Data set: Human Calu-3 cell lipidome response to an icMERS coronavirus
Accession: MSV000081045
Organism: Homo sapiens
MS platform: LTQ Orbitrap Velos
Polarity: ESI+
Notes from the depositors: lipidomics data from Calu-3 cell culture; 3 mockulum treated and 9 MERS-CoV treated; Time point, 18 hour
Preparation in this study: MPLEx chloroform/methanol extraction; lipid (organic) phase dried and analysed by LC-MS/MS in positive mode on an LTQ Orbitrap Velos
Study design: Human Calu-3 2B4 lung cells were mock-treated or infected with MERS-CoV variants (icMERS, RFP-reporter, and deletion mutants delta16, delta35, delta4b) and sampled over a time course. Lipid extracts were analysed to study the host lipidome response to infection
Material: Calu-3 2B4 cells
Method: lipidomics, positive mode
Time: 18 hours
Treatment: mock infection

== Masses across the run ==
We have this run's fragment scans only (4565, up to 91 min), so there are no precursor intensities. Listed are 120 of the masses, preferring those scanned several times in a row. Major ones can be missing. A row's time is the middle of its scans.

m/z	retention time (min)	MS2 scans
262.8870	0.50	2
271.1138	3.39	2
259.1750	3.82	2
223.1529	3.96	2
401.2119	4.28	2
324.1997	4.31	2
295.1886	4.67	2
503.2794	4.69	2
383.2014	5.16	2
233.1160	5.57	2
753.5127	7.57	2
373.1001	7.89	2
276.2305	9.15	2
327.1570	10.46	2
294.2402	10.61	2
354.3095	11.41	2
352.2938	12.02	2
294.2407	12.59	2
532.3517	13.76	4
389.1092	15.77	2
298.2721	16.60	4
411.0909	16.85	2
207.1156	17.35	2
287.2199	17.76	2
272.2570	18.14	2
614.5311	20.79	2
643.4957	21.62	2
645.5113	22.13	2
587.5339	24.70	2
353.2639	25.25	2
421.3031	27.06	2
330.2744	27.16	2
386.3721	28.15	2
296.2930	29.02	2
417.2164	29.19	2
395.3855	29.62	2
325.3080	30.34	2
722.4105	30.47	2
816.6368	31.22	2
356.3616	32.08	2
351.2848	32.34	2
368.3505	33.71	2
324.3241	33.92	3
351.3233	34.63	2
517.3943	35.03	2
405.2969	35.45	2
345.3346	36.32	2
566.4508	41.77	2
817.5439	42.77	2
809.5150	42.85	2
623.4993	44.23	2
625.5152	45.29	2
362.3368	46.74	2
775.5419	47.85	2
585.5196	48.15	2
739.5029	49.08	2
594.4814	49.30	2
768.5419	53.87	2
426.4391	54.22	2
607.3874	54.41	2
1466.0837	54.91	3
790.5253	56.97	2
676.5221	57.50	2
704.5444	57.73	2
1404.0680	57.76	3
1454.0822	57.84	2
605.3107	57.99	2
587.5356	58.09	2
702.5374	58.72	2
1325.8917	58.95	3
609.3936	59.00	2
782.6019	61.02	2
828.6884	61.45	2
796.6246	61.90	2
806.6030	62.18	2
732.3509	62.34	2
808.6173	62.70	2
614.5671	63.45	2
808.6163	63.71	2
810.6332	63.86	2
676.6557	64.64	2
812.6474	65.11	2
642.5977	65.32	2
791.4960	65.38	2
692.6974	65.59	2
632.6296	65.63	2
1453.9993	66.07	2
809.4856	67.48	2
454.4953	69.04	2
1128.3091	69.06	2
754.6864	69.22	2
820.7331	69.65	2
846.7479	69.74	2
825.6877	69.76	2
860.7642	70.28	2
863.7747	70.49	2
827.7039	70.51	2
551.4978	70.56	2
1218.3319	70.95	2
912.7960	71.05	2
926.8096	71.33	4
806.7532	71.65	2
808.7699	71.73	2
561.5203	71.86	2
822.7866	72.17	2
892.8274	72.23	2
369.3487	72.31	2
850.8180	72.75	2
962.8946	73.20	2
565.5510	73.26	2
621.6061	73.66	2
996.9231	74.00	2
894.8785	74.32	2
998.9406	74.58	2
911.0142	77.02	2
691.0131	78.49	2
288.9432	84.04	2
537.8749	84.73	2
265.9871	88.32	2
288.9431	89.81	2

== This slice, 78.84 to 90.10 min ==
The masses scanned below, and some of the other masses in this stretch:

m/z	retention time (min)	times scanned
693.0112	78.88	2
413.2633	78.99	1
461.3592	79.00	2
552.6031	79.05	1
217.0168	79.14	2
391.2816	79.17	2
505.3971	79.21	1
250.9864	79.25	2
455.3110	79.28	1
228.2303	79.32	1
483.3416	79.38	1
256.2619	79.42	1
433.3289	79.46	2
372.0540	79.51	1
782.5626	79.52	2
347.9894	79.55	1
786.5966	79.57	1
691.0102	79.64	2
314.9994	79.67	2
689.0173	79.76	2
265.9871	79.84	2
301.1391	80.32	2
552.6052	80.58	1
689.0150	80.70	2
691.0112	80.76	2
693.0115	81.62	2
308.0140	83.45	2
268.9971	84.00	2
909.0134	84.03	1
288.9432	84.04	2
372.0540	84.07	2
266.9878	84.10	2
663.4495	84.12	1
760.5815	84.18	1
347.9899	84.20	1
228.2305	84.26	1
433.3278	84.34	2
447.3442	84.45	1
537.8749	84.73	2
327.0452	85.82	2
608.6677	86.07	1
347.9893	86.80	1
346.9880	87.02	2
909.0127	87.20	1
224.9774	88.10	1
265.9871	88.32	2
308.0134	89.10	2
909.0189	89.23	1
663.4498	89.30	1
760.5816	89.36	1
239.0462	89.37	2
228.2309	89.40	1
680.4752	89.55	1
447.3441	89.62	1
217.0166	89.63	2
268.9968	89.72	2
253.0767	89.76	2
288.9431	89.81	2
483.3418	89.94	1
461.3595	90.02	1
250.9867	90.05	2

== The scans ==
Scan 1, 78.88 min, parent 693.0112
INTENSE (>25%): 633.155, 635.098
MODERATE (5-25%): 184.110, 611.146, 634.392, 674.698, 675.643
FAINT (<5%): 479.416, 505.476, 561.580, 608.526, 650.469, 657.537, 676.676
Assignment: Likely inorganic or metal-containing ion. This scan alone may not settle the call. Confidence 0.78.

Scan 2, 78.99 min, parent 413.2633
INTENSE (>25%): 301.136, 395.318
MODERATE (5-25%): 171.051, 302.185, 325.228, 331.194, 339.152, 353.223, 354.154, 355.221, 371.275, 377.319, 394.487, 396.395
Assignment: Tentative composition C24H38NaO4+. This scan alone may not settle the call.

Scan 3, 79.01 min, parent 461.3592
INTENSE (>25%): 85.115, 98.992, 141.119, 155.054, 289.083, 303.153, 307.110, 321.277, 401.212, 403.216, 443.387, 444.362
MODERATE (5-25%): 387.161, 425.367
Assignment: Tentative composition C29H49O4+. This scan alone may not settle the call. Some main peaks are unassigned, so the spectrum may be mixed.

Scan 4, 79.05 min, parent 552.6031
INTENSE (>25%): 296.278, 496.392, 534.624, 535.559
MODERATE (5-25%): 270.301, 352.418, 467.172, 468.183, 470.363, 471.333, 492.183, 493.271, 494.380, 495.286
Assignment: Tentative composition C37H78NO+. This scan alone may not settle the call.

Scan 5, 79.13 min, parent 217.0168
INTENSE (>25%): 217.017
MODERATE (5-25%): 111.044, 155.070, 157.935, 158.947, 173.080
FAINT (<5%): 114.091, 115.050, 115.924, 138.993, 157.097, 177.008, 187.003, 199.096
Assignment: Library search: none. Formula: undetermined.

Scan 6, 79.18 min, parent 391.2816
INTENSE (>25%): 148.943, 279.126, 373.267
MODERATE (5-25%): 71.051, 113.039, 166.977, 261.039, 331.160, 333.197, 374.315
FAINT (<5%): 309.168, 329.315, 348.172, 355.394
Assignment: Tentative composition C24H39O4+. Some main peaks are unassigned, so the spectrum may be mixed.

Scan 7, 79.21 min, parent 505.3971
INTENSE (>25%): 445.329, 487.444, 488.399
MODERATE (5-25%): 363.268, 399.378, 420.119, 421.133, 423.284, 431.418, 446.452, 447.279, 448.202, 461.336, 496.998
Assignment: Tentative composition C30H53N2O4+. This scan alone may not settle the call.

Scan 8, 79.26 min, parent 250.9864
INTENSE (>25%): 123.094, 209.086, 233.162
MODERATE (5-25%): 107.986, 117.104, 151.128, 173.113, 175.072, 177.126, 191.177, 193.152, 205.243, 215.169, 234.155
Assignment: Likely inorganic or metal-containing ion. This scan alone may not settle the call. Confidence 0.78.

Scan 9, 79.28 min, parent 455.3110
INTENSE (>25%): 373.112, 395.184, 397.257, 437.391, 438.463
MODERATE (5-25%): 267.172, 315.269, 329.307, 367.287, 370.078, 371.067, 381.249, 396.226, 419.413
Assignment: Tentative composition C27H44NaO4+. This ion alone may not settle the call.

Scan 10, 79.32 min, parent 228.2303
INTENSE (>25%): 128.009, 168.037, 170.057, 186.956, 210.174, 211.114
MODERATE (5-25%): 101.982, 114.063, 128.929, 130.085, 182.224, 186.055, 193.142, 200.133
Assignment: Tentative composition C14H30NO+. This scan alone may not settle the call. Some main peaks are unassigned, so the spectrum may be mixed.

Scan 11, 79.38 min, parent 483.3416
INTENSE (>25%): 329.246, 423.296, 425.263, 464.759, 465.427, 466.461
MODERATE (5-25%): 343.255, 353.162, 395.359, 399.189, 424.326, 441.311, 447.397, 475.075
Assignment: Tentative composition C29H48NaO4+. This scan alone may not settle the call.

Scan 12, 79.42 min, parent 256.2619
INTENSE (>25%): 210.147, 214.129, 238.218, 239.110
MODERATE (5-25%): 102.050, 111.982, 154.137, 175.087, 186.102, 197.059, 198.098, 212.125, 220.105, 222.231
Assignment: Tentative composition C16H34NO+. Some main peaks are unassigned, so the spectrum may be mixed.

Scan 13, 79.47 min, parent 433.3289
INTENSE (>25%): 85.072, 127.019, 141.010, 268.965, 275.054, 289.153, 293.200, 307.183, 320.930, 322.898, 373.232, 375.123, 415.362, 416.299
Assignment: Tentative composition C27H45O4+. This scan alone may not settle the call. Some main peaks are unassigned, so the spectrum may be mixed.

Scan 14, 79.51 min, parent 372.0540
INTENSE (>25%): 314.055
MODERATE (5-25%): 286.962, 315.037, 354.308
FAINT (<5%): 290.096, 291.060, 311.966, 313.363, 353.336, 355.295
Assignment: Likely inorganic or metal-containing ion. This scan alone may not settle the call. Confidence 0.78.

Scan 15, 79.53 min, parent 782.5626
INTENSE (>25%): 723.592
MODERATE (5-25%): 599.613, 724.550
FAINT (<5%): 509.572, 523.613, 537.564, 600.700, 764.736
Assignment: The ion is C42H82NNaO8P+. This scan alone may not settle the call.

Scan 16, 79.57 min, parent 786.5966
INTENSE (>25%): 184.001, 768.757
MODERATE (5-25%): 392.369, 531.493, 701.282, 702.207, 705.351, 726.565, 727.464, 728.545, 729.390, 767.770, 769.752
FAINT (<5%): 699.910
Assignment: Tentative composition C44H85NO8P+.

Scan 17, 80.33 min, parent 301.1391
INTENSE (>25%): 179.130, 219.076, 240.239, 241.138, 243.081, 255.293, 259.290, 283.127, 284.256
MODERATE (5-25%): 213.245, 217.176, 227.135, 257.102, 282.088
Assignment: The ion is C16H22NaO4+. This ion alone may not settle the call. Some main peaks are unassigned, so the spectrum may be mixed.

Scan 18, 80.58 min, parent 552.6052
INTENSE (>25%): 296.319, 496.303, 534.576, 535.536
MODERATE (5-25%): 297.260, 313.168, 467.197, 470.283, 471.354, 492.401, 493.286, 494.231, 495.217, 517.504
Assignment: Tentative composition C37H78NO+. This scan alone may not settle the call.

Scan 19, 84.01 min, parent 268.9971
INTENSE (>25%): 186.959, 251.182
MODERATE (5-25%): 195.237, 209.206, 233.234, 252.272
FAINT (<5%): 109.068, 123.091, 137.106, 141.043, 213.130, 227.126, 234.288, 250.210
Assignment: Probably not a sample metabolite as such: salt cluster ion, C6H9O6Na4+. This scan alone may not settle the call. Confidence 0.95.

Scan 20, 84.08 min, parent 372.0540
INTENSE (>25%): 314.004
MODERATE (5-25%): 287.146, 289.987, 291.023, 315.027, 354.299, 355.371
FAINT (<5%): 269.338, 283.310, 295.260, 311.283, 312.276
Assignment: Likely inorganic or metal-containing ion. This scan alone may not settle the call. Confidence 0.78.

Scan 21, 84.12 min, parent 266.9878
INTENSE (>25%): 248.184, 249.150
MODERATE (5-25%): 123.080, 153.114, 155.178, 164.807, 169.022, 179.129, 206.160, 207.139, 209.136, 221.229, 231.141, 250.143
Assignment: Likely inorganic or metal-containing ion. This scan alone may not settle the call. Confidence 0.78.

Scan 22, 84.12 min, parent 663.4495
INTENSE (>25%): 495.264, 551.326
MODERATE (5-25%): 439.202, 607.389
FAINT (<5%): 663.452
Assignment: Tentatively Tris(2,4-di-tert-butylphenyl)phosphate, CC(C)(C)c1ccc(OP(=O)(Oc2ccc(C(C)(C)C)cc2C(C)(C)C)Oc2ccc(C(C)(C)C)cc2C(C)(C)C)c(C(C)(C)C)c1 (C42H63O4P, [M+H]+). Confidence 0.54.
Candidates for C42H63O4P [M+H]+, with the chance of each:
- 54% Tris(2,4-di-tert-butylphenyl)phosphate, CC(C)(C)c1ccc(OP(=O)(Oc2ccc(C(C)(C)C)cc2C(C)(C)C)Oc2ccc(C(C)(C)C)cc2C(C)(C)C)c(C(C)(C)C)c1
- 4% tris(3,5-ditert-butylphenyl) phosphate, CC(C)(C)c1cc(OP(=O)(Oc2cc(C(C)(C)C)cc(C(C)(C)C)c2)Oc2cc(C(C)(C)C)cc(C(C)(C)C)c2)cc(C(C)(C)C)c1
- 42% not listed
Fragment ions:
- 439.202 C26H32O4P+
- 495.264 C30H40O4P+
- 551.326 C34H48O4P+
- 607.389 C38H56O4P+
- 663.452 C42H64O4P+ (precursor)

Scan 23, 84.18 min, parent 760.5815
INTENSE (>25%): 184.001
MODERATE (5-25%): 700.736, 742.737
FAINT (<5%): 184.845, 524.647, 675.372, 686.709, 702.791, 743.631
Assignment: Tentative composition C42H83NO8P+. This scan alone may not settle the call.

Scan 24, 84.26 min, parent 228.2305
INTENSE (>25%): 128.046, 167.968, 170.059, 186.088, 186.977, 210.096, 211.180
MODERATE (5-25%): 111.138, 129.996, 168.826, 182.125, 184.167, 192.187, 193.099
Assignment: Tentative composition C14H30NO+. Some main peaks are unassigned, so the spectrum may be mixed.

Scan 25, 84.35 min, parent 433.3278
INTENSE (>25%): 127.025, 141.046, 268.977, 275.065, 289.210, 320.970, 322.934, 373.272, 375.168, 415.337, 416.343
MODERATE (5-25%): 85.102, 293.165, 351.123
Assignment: Tentative composition C27H45O4+. Some main peaks are unassigned, so the spectrum may be mixed.

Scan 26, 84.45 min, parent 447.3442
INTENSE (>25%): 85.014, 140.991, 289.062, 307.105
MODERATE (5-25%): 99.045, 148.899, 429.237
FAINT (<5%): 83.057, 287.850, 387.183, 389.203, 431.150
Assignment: Tentative composition C28H47O4+. This scan alone may not settle the call. Some main peaks are unassigned, so the spectrum may be mixed.

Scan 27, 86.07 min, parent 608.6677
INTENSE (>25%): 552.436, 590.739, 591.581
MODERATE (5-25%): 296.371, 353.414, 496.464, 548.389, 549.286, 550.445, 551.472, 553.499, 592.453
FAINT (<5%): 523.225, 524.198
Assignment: Likely inorganic or metal-containing ion. Confidence 0.80.

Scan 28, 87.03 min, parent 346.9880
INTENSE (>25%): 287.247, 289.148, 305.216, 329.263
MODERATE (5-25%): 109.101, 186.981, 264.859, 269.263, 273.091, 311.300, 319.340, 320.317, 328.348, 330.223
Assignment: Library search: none. Formula: undetermined. By mass alone: 109.101 C8H13+.

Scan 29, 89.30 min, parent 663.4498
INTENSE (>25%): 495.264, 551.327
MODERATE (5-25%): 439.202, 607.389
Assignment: Tentatively Tris(2,4-di-tert-butylphenyl)phosphate, CC(C)(C)c1ccc(OP(=O)(Oc2ccc(C(C)(C)C)cc2C(C)(C)C)Oc2ccc(C(C)(C)C)cc2C(C)(C)C)c(C(C)(C)C)c1 (C42H63O4P, [M+H]+). Confidence 0.54. Likely class: Organic phosphoric acids and derivatives.
Candidates for C42H63O4P [M+H]+, with the chance of each:
- 54% Tris(2,4-di-tert-butylphenyl)phosphate, CC(C)(C)c1ccc(OP(=O)(Oc2ccc(C(C)(C)C)cc2C(C)(C)C)Oc2ccc(C(C)(C)C)cc2C(C)(C)C)c(C(C)(C)C)c1
- 4% tris(3,5-ditert-butylphenyl) phosphate, CC(C)(C)c1cc(OP(=O)(Oc2cc(C(C)(C)C)cc(C(C)(C)C)c2)Oc2cc(C(C)(C)C)cc(C(C)(C)C)c2)cc(C(C)(C)C)c1
- 42% not listed
Fragment ions:
- 439.202 C26H32O4P+
- 495.264 C30H40O4P+
- 551.327 C34H48O4P+
- 607.389 C38H56O4P+

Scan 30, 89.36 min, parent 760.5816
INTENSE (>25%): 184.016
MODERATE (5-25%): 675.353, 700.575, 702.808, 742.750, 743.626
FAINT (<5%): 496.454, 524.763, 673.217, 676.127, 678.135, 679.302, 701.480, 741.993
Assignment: Tentative composition C42H83NO8P+. This scan alone may not settle the call.

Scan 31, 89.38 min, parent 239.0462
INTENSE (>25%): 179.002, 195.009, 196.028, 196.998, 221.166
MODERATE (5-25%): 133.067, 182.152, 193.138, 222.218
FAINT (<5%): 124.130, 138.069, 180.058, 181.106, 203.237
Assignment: Likely inorganic or metal-containing ion. This scan alone may not settle the call. Confidence 0.78.

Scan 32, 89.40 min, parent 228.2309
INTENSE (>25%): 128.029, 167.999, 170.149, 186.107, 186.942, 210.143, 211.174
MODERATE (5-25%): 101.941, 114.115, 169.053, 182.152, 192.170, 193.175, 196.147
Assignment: Tentative composition C14H30NO+. Some main peaks are unassigned, so the spectrum may be mixed.

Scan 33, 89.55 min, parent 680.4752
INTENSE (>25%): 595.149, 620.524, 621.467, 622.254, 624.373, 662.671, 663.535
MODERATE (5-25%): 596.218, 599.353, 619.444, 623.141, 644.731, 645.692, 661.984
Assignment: Tentative composition C42H67NO4P+. This ion alone may not settle the call. Some main peaks are unassigned, so the spectrum may be mixed.

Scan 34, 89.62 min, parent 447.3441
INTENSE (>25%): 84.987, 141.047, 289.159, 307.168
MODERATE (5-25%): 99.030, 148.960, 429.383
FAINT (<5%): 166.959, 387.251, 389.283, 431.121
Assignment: Tentative composition C28H47O4+. This scan alone may not settle the call. Some main peaks are unassigned, so the spectrum may be mixed.

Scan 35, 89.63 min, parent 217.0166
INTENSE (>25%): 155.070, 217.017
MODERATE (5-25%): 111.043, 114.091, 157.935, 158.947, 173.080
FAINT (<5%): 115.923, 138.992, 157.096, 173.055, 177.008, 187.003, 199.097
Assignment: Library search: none. Formula: undetermined.

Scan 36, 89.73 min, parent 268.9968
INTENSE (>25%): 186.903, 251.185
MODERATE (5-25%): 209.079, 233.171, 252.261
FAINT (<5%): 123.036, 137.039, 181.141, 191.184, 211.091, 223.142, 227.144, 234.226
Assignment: Probably not a sample metabolite as such: salt cluster ion, C6H9O6Na4+. This scan alone may not settle the call. Confidence 0.95.

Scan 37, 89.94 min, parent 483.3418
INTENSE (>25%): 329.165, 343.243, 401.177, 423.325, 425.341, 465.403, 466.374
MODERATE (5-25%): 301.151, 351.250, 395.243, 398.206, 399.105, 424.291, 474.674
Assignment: Tentative composition C29H48NaO4+. This ion alone may not settle the call.

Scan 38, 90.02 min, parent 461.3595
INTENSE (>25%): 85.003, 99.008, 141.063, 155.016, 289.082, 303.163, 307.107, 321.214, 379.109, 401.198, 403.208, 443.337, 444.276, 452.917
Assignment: Tentative composition C29H49O4+. This scan alone may not settle the call. Some main peaks are unassigned, so the spectrum may be mixed.

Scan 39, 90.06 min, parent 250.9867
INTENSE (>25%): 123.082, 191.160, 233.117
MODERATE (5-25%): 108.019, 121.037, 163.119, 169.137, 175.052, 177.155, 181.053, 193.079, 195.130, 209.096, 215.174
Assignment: Likely inorganic or metal-containing ion. This scan alone may not settle the call. Confidence 0.78.

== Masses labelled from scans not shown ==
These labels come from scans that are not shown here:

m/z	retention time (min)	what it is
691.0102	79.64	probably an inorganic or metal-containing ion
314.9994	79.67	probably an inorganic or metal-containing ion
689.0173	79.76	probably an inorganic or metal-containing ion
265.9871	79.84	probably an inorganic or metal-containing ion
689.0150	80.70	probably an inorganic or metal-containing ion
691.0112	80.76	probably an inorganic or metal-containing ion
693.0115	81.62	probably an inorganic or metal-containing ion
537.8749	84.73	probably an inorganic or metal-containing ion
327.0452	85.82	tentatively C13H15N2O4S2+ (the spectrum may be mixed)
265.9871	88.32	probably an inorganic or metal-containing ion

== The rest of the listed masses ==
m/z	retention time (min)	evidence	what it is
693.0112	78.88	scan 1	probably an inorganic or metal-containing ion
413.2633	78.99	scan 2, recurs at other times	tentatively C24H38NaO4+ (perhaps background, or a peak's tail)
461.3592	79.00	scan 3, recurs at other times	tentatively C29H49O4+ (the spectrum may be mixed) (perhaps background, or a peak's tail)
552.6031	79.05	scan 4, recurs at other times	tentatively C37H78NO+ (perhaps background, or a peak's tail)
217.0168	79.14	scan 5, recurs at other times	unassigned (perhaps background, or a peak's tail)
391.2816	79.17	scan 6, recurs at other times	tentatively C24H39O4+ (the spectrum may be mixed) (perhaps background, or a peak's tail)
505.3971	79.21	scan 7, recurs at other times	tentatively C30H53N2O4+ (perhaps background, or a peak's tail)
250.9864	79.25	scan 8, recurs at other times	probably an inorganic or metal-containing ion (perhaps background, or a peak's tail)
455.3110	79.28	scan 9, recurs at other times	tentatively C27H44NaO4+ (perhaps background, or a peak's tail)
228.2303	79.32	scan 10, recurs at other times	tentatively C14H30NO+ (the spectrum may be mixed) (perhaps background, or a peak's tail)
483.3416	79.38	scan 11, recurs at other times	tentatively C29H48NaO4+ (perhaps background, or a peak's tail)
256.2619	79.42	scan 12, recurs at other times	tentatively C16H34NO+ (the spectrum may be mixed) (perhaps background, or a peak's tail)
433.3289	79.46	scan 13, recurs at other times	tentatively C27H45O4+ (the spectrum may be mixed) (perhaps background, or a peak's tail)
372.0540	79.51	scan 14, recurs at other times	probably an inorganic or metal-containing ion (perhaps background, or a peak's tail)
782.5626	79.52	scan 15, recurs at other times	probably C42H82NNaO8P+ (perhaps background, or a peak's tail)
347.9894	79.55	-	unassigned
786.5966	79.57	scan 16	tentatively C44H85NO8P+
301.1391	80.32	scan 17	probably C16H22NaO4+ (the spectrum may be mixed)
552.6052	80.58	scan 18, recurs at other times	tentatively C37H78NO+ (perhaps background, or a peak's tail)
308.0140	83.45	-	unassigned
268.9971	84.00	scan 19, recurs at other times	probably a salt cluster ion (perhaps background, or a peak's tail)
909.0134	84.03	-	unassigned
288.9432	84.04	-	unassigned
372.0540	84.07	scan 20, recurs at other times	probably an inorganic or metal-containing ion (perhaps background, or a peak's tail)
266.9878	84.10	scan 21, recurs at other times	probably an inorganic or metal-containing ion (perhaps background, or a peak's tail)
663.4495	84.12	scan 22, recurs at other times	tentatively Tris(2,4-di-tert-butylphenyl)phosphate, C42H63O4P [M+H]+, usually a lab contaminant (perhaps background, or a peak's tail)
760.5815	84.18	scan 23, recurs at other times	tentatively C42H83NO8P+ (perhaps background, or a peak's tail)
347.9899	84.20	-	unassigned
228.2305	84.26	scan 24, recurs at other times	tentatively C14H30NO+ (the spectrum may be mixed) (perhaps background, or a peak's tail)
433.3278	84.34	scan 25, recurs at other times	tentatively C27H45O4+ (the spectrum may be mixed) (perhaps background, or a peak's tail)
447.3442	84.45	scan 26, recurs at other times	tentatively C28H47O4+ (the spectrum may be mixed) (perhaps background, or a peak's tail)
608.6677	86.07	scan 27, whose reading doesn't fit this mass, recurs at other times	unassigned (perhaps background, or a peak's tail)
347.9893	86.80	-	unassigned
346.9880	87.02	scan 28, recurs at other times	unassigned (perhaps background, or a peak's tail)
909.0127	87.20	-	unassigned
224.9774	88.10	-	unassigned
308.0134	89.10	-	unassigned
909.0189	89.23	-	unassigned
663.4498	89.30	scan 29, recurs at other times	tentatively Tris(2,4-di-tert-butylphenyl)phosphate, C42H63O4P [M+H]+, usually a lab contaminant (perhaps background, or a peak's tail)
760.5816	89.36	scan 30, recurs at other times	tentatively C42H83NO8P+ (perhaps background, or a peak's tail)
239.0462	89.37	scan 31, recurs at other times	probably an inorganic or metal-containing ion (perhaps background, or a peak's tail)
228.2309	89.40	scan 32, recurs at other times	tentatively C14H30NO+ (the spectrum may be mixed) (perhaps background, or a peak's tail)
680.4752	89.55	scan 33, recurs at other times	tentatively C42H67NO4P+ (the spectrum may be mixed) (perhaps background, or a peak's tail)
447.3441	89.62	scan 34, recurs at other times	tentatively C28H47O4+ (the spectrum may be mixed) (perhaps background, or a peak's tail)
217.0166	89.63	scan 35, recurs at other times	unassigned (perhaps background, or a peak's tail)
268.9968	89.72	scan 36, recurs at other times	probably a salt cluster ion (perhaps background, or a peak's tail)
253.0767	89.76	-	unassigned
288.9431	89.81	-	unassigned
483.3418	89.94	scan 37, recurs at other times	tentatively C29H48NaO4+ (perhaps background, or a peak's tail)
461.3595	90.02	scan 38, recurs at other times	tentatively C29H49O4+ (the spectrum may be mixed) (perhaps background, or a peak's tail)
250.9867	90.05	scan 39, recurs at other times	probably an inorganic or metal-containing ion (perhaps background, or a peak's tail)